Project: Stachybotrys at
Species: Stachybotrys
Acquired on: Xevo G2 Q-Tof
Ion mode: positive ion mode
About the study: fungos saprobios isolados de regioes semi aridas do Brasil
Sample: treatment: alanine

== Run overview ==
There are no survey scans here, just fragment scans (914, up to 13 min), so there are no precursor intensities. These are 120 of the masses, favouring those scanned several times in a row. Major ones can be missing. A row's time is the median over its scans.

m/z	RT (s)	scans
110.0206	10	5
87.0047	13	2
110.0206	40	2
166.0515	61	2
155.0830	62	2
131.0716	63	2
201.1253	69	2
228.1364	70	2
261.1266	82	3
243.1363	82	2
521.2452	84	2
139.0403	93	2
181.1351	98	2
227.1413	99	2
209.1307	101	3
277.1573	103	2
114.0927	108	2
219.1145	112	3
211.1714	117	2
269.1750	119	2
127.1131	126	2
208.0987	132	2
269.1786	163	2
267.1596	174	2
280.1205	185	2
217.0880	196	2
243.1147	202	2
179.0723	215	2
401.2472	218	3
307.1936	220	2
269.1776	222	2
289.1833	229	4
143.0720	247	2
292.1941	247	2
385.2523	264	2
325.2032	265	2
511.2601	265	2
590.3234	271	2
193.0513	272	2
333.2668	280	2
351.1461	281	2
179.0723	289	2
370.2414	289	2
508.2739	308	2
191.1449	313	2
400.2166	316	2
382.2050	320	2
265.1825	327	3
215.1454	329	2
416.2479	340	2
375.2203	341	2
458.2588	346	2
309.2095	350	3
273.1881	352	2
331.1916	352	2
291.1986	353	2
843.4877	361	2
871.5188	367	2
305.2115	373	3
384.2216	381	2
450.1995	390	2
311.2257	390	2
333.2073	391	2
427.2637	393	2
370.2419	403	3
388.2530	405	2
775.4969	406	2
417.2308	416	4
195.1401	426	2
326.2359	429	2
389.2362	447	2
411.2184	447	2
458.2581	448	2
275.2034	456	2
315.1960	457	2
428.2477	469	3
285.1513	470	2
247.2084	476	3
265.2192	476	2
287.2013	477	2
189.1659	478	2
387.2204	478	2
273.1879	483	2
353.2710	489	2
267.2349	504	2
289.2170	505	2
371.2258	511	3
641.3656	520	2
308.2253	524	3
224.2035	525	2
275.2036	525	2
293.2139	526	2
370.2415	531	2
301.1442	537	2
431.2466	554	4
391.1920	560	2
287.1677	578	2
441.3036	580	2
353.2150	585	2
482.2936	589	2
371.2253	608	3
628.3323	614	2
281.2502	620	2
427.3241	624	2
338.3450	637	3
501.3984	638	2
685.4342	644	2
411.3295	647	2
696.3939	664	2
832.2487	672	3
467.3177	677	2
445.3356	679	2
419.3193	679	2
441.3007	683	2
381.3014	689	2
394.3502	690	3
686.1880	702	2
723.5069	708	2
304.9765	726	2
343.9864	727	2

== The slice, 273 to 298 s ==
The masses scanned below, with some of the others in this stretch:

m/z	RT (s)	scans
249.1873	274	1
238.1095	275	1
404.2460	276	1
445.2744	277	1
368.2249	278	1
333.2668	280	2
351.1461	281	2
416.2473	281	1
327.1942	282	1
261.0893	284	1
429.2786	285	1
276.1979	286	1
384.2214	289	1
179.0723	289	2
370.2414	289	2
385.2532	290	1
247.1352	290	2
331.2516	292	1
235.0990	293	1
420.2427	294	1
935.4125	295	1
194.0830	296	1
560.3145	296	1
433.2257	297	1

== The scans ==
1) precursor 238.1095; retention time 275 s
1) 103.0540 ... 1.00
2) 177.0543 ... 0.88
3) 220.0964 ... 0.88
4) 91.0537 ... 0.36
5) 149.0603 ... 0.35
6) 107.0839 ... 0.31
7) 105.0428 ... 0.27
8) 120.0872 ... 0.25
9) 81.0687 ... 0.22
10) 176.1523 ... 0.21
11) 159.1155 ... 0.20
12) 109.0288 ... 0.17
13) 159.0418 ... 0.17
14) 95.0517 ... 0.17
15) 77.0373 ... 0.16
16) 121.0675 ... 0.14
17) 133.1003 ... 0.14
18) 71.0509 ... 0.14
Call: Composition C12H16NO4+; not identified further. (p = 0.97).
Peak assignments:
220.0964: C12H14NO3+ loss of H2O
177.0543: C10H9O3+ loss of C2H7NO
149.0603: C9H9O2+ loss of C3H7NO2
133.1003: C10H13+ loss of C2H3NO4
109.0288: C6H5O2+ loss of C6H11NO2
103.0540: C8H7+ loss of C4H9NO4
91.0537: C7H7+ loss of C5H9NO4
81.0687: C6H9+ loss of C6H7NO4
77.0373: C6H5+ loss of C6H11NO4

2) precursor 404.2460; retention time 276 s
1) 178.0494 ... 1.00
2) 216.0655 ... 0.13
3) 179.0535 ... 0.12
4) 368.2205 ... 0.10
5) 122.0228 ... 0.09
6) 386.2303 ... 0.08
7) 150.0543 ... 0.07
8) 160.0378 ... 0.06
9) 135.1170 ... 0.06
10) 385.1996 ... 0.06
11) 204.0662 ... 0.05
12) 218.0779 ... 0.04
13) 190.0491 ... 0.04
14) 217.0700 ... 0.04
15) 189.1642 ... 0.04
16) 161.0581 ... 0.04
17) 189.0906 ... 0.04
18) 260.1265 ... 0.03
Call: [M+H]+ of C23H33NO5; a weak lead is Chartarutine A, CC(=CCc1c(O)cc2c(c1O)CNC2=O)CCC=C(C)CCC(O)C(C)(C)O or something close to it. (p = 0.50).
Peak assignments:
386.2303: C23H32NO4+ loss of H2O
368.2205: C23H30NO3+ loss of 2 H2O
216.0655: C12H10NO3+ loss of C11H24O2
204.0662: C11H10NO3+
178.0494: C9H8NO3+
150.0543: C8H8NO2+
135.1170: C10H15+
122.0228: C6H4NO2+
Structure candidates for C23H33NO5 [M+H]+, most likely first:
Chartarutine A, CC(=CCc1c(O)cc2c(c1O)CNC2=O)CCC=C(C)CCC(O)C(C)(C)O (0.14)
CC(=CCCC1(C)Oc2c(c(O)cc3c2CNC3=O)CC1O)CCCC(C)(C)O (0.07)
not listed (0.79)

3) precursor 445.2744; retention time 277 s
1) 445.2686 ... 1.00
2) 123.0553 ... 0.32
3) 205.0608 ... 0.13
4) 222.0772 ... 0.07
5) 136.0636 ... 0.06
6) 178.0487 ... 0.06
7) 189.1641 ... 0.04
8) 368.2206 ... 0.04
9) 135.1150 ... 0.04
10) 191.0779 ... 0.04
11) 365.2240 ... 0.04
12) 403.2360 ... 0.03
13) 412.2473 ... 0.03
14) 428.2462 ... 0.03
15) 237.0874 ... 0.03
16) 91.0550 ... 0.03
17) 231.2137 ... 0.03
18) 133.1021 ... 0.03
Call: Composition C25H37N2O5+; not identified further. This ion alone may not settle the call. (p = 0.93).
Peak assignments:
445.2686: C25H37N2O5+ precursor
403.2360: C23H33NO5+•
368.2206: C23H30NO3+ loss of C2H7NO2
365.2240: C23H29N2O2+
237.0874: C11H13N2O4+
222.0772: C11H12NO4+
205.0608: C10H9N2O3+
189.1641: C14H21+
178.0487: C9H8NO3+
136.0636: C7H8N2O+•
123.0553: C6H7N2O+
91.0550: C7H7+

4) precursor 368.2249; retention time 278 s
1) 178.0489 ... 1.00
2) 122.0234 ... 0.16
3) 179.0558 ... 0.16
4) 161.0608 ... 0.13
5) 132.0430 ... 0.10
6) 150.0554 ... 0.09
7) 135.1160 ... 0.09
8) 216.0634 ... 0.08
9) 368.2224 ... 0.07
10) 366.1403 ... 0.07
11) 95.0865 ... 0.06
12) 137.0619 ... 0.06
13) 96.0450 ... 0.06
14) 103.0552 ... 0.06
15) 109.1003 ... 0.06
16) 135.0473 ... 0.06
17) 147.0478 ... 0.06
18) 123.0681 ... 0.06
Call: Composition C23H30NO3+; not identified further. (p = 0.96).
Peak assignments:
368.2224: C23H30NO3+ precursor
178.0489: C9H8NO3+ loss of C14H22
150.0554: C8H8NO2+
135.1160: C10H15+
132.0430: C8H6NO+
122.0234: C6H4NO2+
109.1003: C8H13+
96.0450: C5H6NO+

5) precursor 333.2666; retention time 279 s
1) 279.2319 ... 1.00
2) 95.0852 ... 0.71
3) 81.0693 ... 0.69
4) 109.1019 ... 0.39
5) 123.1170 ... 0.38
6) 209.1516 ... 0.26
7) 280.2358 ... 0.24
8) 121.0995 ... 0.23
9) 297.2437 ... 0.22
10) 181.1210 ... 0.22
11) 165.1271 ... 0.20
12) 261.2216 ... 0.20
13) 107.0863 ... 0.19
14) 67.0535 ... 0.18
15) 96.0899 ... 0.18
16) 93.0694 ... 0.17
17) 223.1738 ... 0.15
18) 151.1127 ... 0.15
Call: Ion C18H37O5+, likely [M+H]+ of C18H36O5; structure open. (p = 0.95). Likely class: Fatty Acyls.
Peak assignments:
297.2437: C18H33O3+ loss of 2 H2O
279.2319: C18H31O2+ loss of 3 H2O
261.2216: C18H29O+
181.1210: C11H17O2+
165.1271: C11H17O+
123.1170: C9H15+
109.1019: C8H13+
107.0863: C8H11+
95.0852: C7H11+
93.0694: C7H9+
81.0693: C6H9+
67.0535: C5H7+

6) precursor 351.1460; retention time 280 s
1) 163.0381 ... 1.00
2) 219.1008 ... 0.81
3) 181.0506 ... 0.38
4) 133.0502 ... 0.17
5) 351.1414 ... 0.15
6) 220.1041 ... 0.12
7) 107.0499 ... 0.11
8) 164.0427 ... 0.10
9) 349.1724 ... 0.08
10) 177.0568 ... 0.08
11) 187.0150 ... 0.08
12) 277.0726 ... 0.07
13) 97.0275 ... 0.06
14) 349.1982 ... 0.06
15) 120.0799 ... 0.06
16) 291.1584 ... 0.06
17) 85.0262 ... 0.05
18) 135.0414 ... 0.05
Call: Precursor loses C5H8O4 to 219.1008. By mass alone: 120.0799 C8H10N+, 107.0499 C7H7O+. No formula scored well. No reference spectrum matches.

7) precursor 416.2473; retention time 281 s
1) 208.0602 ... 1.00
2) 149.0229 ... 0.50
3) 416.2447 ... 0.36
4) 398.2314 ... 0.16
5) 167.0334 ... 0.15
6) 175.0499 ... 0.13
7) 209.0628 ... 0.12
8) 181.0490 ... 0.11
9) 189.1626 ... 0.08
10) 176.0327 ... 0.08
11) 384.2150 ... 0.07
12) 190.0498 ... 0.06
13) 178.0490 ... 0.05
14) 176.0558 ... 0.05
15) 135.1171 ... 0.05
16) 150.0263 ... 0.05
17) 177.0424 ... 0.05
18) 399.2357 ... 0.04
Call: Precursor loses H2O to 398.2314. By mass alone: 135.1171 C10H15+. No formula scored well. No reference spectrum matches.

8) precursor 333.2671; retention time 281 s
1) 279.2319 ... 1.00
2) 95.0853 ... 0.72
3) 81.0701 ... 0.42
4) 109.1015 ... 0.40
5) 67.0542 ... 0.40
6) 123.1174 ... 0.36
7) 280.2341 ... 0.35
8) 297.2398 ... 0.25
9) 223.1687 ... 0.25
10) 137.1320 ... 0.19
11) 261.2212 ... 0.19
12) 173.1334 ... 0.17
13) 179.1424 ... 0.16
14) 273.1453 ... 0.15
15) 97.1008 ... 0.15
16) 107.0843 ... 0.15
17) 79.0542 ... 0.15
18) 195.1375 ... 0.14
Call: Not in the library, but it fragments like 13,14-dihydro Prostaglandin F1-alpha (CCCCCC(O)CCC1C(O)CC(O)C1CCCCCCC(=O)O) offset by -26.0157 = -C2H2. So [M+H]+ of C18H36O5. Most simply C2H2 fewer, position undetermined. Treat the relationship as a lead only.
Peak assignments:
279.2319: C18H31O2+ loss of 3 H2O
261.2212: C18H29O+
137.1320: C10H17+
123.1174: C9H15+
109.1015: C8H13+
107.0843: C8H11+
97.1008: C7H13+
95.0853: C7H11+
81.0701: C6H9+
79.0542: C6H7+
67.0542: C5H7+

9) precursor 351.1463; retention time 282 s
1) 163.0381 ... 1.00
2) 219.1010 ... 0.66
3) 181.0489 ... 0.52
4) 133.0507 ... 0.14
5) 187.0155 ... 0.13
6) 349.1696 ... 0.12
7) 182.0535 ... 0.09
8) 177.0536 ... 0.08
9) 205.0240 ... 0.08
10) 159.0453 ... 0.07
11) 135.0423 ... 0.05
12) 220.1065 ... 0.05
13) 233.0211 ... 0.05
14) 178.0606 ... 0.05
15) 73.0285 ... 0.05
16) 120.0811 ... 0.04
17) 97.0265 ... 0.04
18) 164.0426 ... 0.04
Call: Tentative composition C18H23O7+. (p = 0.51).
Peak assignments:
219.1010: C13H15O3+ loss of C5H8O4
181.0489: C9H9O4+ loss of C9H14O3
177.0536: C10H9O3+ loss of C8H14O4
163.0381: C9H7O3+ loss of C9H16O4
73.0285: C3H5O2+

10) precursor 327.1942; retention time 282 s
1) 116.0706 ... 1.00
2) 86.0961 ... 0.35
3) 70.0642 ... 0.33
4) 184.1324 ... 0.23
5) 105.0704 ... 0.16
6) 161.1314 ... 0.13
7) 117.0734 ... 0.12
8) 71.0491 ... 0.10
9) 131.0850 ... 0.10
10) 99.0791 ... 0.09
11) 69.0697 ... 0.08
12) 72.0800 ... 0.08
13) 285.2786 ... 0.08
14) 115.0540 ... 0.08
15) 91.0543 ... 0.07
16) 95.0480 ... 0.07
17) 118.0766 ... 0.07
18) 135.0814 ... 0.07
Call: By mass alone: 131.0850 C10H11+, 116.0706 C5H10NO2+, 115.0540 C9H7+, 105.0704 C8H9+, 91.0543 C7H7+, 86.0961 C5H12N+, 72.0800 C4H10N+, 70.0642 C4H8N+, 69.0697 C5H9+. Possible markers: 86.0961 (leucine or isoleucine immonium), 70.0642 (proline immonium). Formula candidates: C16H27N2O5+, score 0.49. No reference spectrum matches. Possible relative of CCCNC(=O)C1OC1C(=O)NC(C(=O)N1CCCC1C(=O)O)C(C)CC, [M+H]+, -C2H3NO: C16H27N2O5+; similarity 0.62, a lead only.

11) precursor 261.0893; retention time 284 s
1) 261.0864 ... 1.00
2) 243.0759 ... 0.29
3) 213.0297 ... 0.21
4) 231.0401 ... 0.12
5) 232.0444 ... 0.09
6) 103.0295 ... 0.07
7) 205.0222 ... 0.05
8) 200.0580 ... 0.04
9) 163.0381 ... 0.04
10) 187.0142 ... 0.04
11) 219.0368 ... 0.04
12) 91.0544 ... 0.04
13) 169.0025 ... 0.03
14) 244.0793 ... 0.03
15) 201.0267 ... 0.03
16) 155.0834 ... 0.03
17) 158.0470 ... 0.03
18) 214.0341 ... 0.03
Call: Tentative composition C13H13N2O4+. (p = 0.59).
Peak assignments:
261.0864: C13H13N2O4+ precursor
243.0759: C13H11N2O3+ loss of H2O
231.0401: C11H7N2O4+ loss of C2H6
200.0580: C11H8N2O2+•
163.0381: C9H7O3+ loss of C4H6N2O
91.0544: C7H7+ loss of C6H6N2O4

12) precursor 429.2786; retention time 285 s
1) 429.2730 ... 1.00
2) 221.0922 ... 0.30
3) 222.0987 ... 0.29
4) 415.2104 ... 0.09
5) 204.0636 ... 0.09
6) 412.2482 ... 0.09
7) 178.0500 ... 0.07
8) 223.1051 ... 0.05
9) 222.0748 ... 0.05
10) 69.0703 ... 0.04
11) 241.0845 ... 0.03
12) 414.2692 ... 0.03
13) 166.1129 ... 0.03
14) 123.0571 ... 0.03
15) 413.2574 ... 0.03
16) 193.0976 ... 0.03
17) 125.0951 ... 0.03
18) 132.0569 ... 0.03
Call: Tentative composition C25H37N2O4+. (p = 0.89).
Peak assignments:
429.2730: C25H37N2O4+ precursor
412.2482: C25H34NO4+ loss of NH3
241.0845: C15H13O3+ loss of C10H24N2O
222.0987: C11H14N2O3+•
222.0748: C11H12NO4+
221.0922: C11H13N2O3+
204.0636: C11H10NO3+
193.0976: C10H13N2O2+
178.0500: C9H8NO3+
125.0951: C8H13O+
69.0703: C5H9+

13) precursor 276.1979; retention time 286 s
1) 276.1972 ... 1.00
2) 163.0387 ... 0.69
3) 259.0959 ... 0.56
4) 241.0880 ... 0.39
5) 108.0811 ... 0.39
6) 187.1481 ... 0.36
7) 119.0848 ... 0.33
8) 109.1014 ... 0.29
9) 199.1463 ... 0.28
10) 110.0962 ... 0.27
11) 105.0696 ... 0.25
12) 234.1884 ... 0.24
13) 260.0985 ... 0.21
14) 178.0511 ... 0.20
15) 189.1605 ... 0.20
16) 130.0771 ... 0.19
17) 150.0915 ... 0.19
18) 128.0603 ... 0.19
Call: Tentative composition C17H26NO2+.

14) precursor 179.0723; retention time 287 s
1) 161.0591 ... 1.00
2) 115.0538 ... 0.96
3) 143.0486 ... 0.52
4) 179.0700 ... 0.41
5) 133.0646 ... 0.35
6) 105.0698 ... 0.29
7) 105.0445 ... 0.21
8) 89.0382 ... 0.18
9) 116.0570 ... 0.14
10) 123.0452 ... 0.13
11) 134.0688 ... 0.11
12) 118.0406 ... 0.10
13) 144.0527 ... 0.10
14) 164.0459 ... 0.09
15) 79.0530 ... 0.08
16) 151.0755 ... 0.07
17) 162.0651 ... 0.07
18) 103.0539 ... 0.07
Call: Level 3: related to the [M+H]+ ion of Asperochrin F, CC1OC(=O)c2c(ccc(O)c2O)C1O, with -O2 (-31.9898 Da). Ion C10H11O3+, neutral C10H10O3. The formula is firmer than the structure.
Peak assignments:
179.0700: C10H11O3+ precursor
161.0591: C10H9O2+ loss of H2O
143.0486: C10H7O+ loss of 2 H2O
133.0646: C9H9O+ loss of CH2O2
115.0538: C9H7+ loss of CH2O2 + H2O
105.0698: C8H9+ loss of C2H2O3

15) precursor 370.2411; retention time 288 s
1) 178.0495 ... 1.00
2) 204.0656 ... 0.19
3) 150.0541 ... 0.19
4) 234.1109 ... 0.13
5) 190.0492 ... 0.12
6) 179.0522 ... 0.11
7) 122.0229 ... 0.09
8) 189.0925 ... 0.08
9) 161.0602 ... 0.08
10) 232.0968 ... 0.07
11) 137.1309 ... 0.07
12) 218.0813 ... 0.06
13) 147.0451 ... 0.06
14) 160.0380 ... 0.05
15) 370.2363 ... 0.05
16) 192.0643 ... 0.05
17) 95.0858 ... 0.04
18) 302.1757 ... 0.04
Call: [M+H]+ of C23H31NO3; a weak lead is Chartarutine B, CC(C)=CCCC(C)=CCCC(C)=CCc1c(O)cc2c(c1O)CNC2=O or something close to it. (p = 0.51).
Peak assignments:
370.2363: C23H32NO3+ precursor
302.1757: C18H24NO3+ loss of C5H8
234.1109: C13H16NO3+ loss of C10H16
232.0968: C13H14NO3+ loss of C10H18
218.0813: C12H12NO3+ loss of C11H20
204.0656: C11H10NO3+ loss of C12H22
192.0643: C10H10NO3+ loss of C13H22
190.0492: C10H8NO3+ loss of C13H24
178.0495: C9H8NO3+ loss of C14H24
161.0602: C10H9O2+
160.0380: C9H6NO2+
150.0541: C8H8NO2+
122.0229: C6H4NO2+
95.0858: C7H11+
Structure candidates for C23H31NO3 [M+H]+, most likely first:
Chartarutine B, CC(C)=CCCC(C)=CCCC(C)=CCc1c(O)cc2c(c1O)CNC2=O (0.23)
not listed (0.77)

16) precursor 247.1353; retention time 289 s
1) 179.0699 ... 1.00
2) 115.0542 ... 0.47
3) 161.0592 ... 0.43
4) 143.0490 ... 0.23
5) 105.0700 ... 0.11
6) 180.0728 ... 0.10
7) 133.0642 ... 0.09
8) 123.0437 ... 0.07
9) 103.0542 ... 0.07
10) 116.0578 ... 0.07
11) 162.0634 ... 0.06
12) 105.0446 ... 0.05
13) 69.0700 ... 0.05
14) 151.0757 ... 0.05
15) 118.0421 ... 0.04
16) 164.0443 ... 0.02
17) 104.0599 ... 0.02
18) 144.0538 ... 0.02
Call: Ion C15H19O3+, likely [M+H]+ of C15H18O3; structure open. (p = 0.84).
Peak assignments:
179.0699: C10H11O3+ loss of C5H8
161.0592: C10H9O2+ loss of C5H10O
151.0757: C9H11O2+ loss of C6H8O
143.0490: C10H7O+ loss of C5H12O2
133.0642: C9H9O+ loss of C6H10O2
123.0437: C7H7O2+ loss of C8H12O
115.0542: C9H7+ loss of C6H12O3
105.0700: C8H9+ loss of C7H10O3
103.0542: C8H7+ loss of C7H12O3
69.0700: C5H9+ loss of C10H10O3

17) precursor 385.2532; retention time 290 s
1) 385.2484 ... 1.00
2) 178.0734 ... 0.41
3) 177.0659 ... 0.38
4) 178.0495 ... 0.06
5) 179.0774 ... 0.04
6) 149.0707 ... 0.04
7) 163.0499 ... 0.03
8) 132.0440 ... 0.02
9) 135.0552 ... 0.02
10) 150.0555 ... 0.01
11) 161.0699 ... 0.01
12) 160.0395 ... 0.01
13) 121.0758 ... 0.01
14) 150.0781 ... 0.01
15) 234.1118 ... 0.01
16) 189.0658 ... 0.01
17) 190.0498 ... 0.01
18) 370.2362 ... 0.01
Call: Ion C23H33N2O3+, likely [M+H]+ of C23H32N2O3; structure open. (p = 0.96). Likely class: Isoindoles and derivatives.
Peak assignments:
385.2484: C23H33N2O3+ precursor
178.0734: C9H10N2O2+•
178.0495: C9H8NO3+
177.0659: C9H9N2O2+
163.0499: C8H7N2O2+
149.0707: C8H9N2O+
135.0552: C7H7N2O+
132.0440: C8H6NO+
Structure candidates for C23H32N2O3 [M+H]+, most likely first:
CC1CCC2C(C)(C)C(O)CCC2(C)C12Cc1c(O)cc3c(c1O2)CNC3=N (0.20)
CC1CCC2C(C)(C)C(O)CCC2(C)C12Cc1c(O)cc3c(c1O2)C(N)=NC3 (0.18)
not listed (0.62)

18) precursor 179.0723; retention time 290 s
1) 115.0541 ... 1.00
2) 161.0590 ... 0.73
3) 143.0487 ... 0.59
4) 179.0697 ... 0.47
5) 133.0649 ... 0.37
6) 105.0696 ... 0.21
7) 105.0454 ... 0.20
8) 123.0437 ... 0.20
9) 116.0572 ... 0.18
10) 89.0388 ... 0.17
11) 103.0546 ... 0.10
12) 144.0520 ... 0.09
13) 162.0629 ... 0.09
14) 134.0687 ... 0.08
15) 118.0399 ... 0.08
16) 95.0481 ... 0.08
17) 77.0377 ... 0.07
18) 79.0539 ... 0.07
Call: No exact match. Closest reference: Asperochrin F, CC1OC(=O)c2c(ccc(O)c2O)C1O ([M+H]+ 211.0601), shifted by -31.9898 (-O2). Ion C10H11O3+, neutral C10H10O3. The scaffold is a hypothesis.
Peak assignments:
179.0697: C10H11O3+ precursor
161.0590: C10H9O2+ loss of H2O
143.0487: C10H7O+ loss of 2 H2O
133.0649: C9H9O+ loss of CH2O2
115.0541: C9H7+ loss of CH2O2 + H2O
105.0696: C8H9+ loss of C2H2O3

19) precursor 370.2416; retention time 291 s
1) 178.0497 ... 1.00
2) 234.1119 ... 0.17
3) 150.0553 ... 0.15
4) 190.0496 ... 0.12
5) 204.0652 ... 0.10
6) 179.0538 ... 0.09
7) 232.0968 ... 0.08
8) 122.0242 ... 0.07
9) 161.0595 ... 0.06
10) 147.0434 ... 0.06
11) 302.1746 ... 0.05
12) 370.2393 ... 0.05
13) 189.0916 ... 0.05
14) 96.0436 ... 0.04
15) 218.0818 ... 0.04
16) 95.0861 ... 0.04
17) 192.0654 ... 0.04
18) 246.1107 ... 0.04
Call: [M+H]+ of C23H31NO3; a weak lead is Chartarutine B, CC(C)=CCCC(C)=CCCC(C)=CCc1c(O)cc2c(c1O)CNC2=O or something close to it. (p = 0.51). Likely class: Prenol lipids.
Peak assignments:
370.2393: C23H32NO3+ precursor
302.1746: C18H24NO3+ loss of C5H8
234.1119: C13H16NO3+ loss of C10H16
232.0968: C13H14NO3+ loss of C10H18
218.0818: C12H12NO3+ loss of C11H20
204.0652: C11H10NO3+ loss of C12H22
190.0496: C10H8NO3+ loss of C13H24
189.0916: C12H13O2+ loss of C11H19NO
178.0497: C9H8NO3+ loss of C14H24
161.0595: C10H9O2+
150.0553: C8H8NO2+
147.0434: C9H7O2+
122.0242: C6H4NO2+
96.0436: C5H6NO+
Structure candidates for C23H31NO3 [M+H]+, most likely first:
Chartarutine B, CC(C)=CCCC(C)=CCCC(C)=CCc1c(O)cc2c(c1O)CNC2=O (0.23)
not listed (0.77)

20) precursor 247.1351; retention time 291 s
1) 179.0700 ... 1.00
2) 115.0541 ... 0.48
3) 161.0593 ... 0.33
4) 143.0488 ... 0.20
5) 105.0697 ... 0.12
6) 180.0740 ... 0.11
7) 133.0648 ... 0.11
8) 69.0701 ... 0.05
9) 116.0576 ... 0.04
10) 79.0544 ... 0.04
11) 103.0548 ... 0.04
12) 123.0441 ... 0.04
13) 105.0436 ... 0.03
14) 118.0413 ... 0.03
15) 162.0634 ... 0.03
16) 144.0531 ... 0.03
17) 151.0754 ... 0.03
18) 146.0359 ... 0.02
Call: Ion C15H19O3+, likely [M+H]+ of C15H18O3; structure open. (p = 0.84).
Peak assignments:
179.0700: C10H11O3+ loss of C5H8
161.0593: C10H9O2+ loss of C5H10O
143.0488: C10H7O+ loss of C5H12O2
133.0648: C9H9O+ loss of C6H10O2
115.0541: C9H7+ loss of C6H12O3
105.0697: C8H9+ loss of C7H10O3
69.0701: C5H9+ loss of C10H10O3

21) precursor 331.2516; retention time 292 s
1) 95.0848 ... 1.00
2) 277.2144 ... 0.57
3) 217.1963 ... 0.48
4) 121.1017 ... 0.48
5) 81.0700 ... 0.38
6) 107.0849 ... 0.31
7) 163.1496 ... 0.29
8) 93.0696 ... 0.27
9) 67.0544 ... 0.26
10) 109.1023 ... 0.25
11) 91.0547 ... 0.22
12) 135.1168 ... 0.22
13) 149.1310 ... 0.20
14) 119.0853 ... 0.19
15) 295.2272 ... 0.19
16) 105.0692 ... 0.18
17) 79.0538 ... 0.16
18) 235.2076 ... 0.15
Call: Ion C18H35O5+, likely [M+H]+ of C18H34O5; structure open. (p = 0.99).
Peak assignments:
295.2272: C18H31O3+ loss of 2 H2O
277.2144: C18H29O2+ loss of 3 H2O
149.1310: C11H17+
135.1168: C10H15+
121.1017: C9H13+
119.0853: C9H11+
107.0849: C8H11+
105.0692: C8H9+
95.0848: C7H11+
93.0696: C7H9+
91.0547: C7H7+
81.0700: C6H9+
79.0538: C6H7+
67.0544: C5H7+

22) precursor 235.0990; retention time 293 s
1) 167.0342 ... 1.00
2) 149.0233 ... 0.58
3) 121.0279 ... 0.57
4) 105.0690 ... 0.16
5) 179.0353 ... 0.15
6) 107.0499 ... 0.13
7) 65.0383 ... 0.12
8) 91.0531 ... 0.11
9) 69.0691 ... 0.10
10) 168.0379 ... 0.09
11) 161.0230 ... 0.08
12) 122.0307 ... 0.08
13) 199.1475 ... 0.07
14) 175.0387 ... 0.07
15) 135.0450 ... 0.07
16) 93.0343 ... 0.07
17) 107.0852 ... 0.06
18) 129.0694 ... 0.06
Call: Composition C13H15O4+; not identified further. (p = 1.00).
Peak assignments:
175.0387: C10H7O3+ loss of C3H8O
167.0342: C8H7O4+ loss of C5H8
161.0230: C9H5O3+ loss of C4H10O
149.0233: C8H5O3+ loss of C5H10O
129.0694: C10H9+ loss of C3H6O4
121.0279: C7H5O2+ loss of C6H10O2
107.0852: C8H11+ loss of C5H4O4
107.0499: C7H7O+ loss of C6H8O3
105.0690: C8H9+ loss of C5H6O4
93.0343: C6H5O+ loss of C7H10O3
91.0531: C7H7+ loss of C6H8O4
69.0691: C5H9+ loss of C8H6O4
65.0383: C5H5+ loss of C8H10O4

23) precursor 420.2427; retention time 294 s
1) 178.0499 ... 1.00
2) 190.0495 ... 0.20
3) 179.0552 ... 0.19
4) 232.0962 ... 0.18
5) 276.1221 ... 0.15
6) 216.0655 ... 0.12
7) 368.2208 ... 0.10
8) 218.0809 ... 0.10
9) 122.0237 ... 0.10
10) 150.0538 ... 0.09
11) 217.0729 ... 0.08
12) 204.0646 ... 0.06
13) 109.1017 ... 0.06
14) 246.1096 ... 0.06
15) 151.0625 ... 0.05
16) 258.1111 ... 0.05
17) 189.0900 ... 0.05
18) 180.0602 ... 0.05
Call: Ion C23H34NO6+, likely [M+H]+ of C23H33NO6; structure open. (p = 0.98).
Peak assignments:
276.1221: C15H18NO4+ loss of C8H16O2
258.1111: C15H16NO3+ loss of C8H18O3
232.0962: C13H14NO3+ loss of C10H20O3
218.0809: C12H12NO3+
216.0655: C12H10NO3+
204.0646: C11H10NO3+
190.0495: C10H8NO3+
189.0900: C12H13O2+
178.0499: C9H8NO3+
150.0538: C8H8NO2+
122.0237: C6H4NO2+
109.1017: C8H13+

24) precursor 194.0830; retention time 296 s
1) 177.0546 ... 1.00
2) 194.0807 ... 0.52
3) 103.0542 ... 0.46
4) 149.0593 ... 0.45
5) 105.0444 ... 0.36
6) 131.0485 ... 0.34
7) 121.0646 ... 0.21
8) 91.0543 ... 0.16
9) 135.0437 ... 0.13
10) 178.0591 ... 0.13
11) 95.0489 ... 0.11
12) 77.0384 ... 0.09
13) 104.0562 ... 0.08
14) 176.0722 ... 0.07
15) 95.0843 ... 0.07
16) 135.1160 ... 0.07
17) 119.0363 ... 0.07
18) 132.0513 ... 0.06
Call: Composition C10H12NO3+; not identified further. (p = 1.00).
Peak assignments:
194.0807: C10H12NO3+ precursor
177.0546: C10H9O3+ loss of NH3
149.0593: C9H9O2+ loss of CH3NO
135.0437: C8H7O2+ loss of C2H5NO
131.0485: C9H7O+ loss of CH5NO2
121.0646: C8H9O+ loss of C2H3NO2
103.0542: C8H7+ loss of C2H5NO3
95.0843: C7H11+ loss of C3HNO3
95.0489: C6H7O+ loss of C4H5NO2
91.0543: C7H7+ loss of C3H5NO3
77.0384: C6H5+ loss of C4H7NO3

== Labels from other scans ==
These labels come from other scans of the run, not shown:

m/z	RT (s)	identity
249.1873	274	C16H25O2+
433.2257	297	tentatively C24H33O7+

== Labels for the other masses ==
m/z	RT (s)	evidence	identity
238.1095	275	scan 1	C12H16NO4+
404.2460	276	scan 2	tentatively Chartarutine A or an isomer, C23H33NO5 [M+H]+
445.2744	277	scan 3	probably C25H37N2O5+
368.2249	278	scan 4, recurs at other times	C23H30NO3+ (perhaps background, or a peak's tail)
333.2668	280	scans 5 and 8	probably C18H36O5 [M+H]+
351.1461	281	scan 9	tentatively C18H23O7+
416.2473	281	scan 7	no label
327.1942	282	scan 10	no label
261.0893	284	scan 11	tentatively C13H13N2O4+
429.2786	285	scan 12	tentatively C25H37N2O4+
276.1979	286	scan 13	tentatively C17H26NO2+
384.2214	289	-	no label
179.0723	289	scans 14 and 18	probably C10H10O3 [M+H]+
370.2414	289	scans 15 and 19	tentatively Chartarutine B or an isomer, C23H31NO3 [M+H]+
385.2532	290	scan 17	probably C23H32N2O3 [M+H]+
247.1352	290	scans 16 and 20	probably C15H18O3 [M+H]+
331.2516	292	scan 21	probably C18H34O5 [M+H]+
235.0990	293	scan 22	C13H15O4+
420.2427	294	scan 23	probably C23H33NO6 [M+H]+
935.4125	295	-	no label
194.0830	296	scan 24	C10H12NO3+
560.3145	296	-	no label